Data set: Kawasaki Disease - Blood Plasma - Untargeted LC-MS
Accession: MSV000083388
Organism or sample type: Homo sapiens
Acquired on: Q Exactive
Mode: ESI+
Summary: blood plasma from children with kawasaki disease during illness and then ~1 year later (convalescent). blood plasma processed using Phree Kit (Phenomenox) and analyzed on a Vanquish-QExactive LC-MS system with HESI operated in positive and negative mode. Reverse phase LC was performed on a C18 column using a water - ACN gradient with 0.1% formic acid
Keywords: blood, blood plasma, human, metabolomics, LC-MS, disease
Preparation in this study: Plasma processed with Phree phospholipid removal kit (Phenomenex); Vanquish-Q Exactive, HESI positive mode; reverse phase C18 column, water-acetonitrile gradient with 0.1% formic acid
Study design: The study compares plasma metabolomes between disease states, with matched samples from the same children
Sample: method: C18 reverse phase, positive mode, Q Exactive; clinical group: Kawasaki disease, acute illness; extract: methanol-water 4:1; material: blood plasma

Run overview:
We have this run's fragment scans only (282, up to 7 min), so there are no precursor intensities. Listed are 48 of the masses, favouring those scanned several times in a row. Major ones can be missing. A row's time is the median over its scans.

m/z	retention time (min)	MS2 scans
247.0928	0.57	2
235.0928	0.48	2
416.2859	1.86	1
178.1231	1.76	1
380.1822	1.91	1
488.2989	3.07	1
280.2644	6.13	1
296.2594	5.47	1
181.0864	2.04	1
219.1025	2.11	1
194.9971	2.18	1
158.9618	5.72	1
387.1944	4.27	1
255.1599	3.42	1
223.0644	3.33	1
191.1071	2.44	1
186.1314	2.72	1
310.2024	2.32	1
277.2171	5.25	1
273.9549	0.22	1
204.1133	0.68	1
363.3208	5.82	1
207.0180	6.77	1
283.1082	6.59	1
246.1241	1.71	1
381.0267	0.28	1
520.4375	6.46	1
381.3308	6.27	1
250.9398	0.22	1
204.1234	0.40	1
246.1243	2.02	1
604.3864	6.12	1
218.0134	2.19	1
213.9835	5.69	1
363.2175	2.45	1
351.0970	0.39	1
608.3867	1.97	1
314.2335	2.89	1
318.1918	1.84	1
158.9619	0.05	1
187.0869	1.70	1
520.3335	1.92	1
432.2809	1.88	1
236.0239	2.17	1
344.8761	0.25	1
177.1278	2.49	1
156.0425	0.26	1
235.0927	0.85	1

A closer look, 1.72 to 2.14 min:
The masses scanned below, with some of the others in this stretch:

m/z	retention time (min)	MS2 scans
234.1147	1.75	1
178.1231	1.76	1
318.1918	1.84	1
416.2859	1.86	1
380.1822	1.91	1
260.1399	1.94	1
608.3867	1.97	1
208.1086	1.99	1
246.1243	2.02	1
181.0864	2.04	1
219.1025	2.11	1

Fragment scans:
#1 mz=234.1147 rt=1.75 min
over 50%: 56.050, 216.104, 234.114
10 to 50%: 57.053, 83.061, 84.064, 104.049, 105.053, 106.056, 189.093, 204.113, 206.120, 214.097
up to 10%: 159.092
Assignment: Ion formula C12H14N3O2+; adduct and structure open. What was isolated is the M+2 isotope of that ion.

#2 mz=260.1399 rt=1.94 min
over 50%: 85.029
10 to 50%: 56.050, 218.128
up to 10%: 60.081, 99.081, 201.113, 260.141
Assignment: C14H18N3O2+; most likely C14H17N3O2 as [M+H]+. No structure assigned. This scan alone may not settle the call.
Candidates for C14H17N3O2 [M+H]+, with the chance of each: Cc1c(N(C)CC=O)c(=O)n(-c2ccccc2)n1C (in silico) (0.13); something else (0.87)
Assigned peaks: m/z 56.050 C3H6N+; m/z 60.081 C3H10N+; m/z 85.029 C4H5O2+; m/z 99.081 C6H11O+; m/z 260.141 precursor

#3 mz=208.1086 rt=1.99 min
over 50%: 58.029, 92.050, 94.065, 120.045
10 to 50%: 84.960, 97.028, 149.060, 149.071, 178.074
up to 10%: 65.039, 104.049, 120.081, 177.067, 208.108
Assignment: C10H14N3O2+; most likely C10H13N3O2 as [M+H]+. No structure assigned.
Candidates for C10H13N3O2 [M+H]+, with the chance of each: CNC(=O)C(=O)N(NC)c1ccccc1 (in silico) (0.12); 1-(methylamino)-3-(2-oxoethyl)-1-phenylurea, CNN(C(=O)NCC=O)c1ccccc1 (0.03); CNN(C(=O)N(C)C=O)c1ccccc1 (in silico) (0.03); something else (0.82)
Assigned peaks: m/z 58.029 C2H4NO+; m/z 65.039 C5H5+; m/z 92.050 C6H6N+; m/z 94.065 C6H8N+; m/z 97.028 C5H5O2+; m/z 104.049 C7H6N+; m/z 120.045 C7H6NO+ loss of C3H8N2O; m/z 120.081 C8H10N+ loss of C2H4N2O2; m/z 149.060 C9H9O2+ loss of CH5N3; m/z 149.071 C8H9N2O+ loss of C2H5NO; m/z 177.067 C9H9N2O2+ loss of CH5N; m/z 178.074 C9H10N2O2+•; m/z 208.108 precursor

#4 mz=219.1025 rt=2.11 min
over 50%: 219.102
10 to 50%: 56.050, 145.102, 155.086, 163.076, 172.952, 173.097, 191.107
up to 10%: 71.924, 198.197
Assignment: Ion formula C13H15O3+; adduct and structure open. Class: Phenylpropanoic acids.
Assigned peaks: m/z 145.102 C11H13+ loss of C2H2O3; m/z 155.086 C12H11+ loss of CH2O2 + H2O; m/z 163.076 C10H11O2+ loss of C3H4O; m/z 173.097 C12H13O+ loss of CH2O2; m/z 191.107 C12H15O2+ loss of CO; m/z 219.102 precursor

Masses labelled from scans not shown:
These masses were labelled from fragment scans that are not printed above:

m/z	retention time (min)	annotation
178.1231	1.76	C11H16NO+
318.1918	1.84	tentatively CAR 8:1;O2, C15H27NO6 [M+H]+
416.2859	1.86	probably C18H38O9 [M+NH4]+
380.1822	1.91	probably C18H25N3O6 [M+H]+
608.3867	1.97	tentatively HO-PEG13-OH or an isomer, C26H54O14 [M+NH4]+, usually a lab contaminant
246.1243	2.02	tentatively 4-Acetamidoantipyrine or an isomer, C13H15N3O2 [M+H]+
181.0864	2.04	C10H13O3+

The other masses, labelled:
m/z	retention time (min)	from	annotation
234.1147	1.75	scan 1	perhaps an isotope peak of C12H14N3O2+
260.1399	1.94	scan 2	probably C14H17N3O2 [M+H]+
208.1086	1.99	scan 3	probably C10H13N3O2 [M+H]+
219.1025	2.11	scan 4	C13H15O3+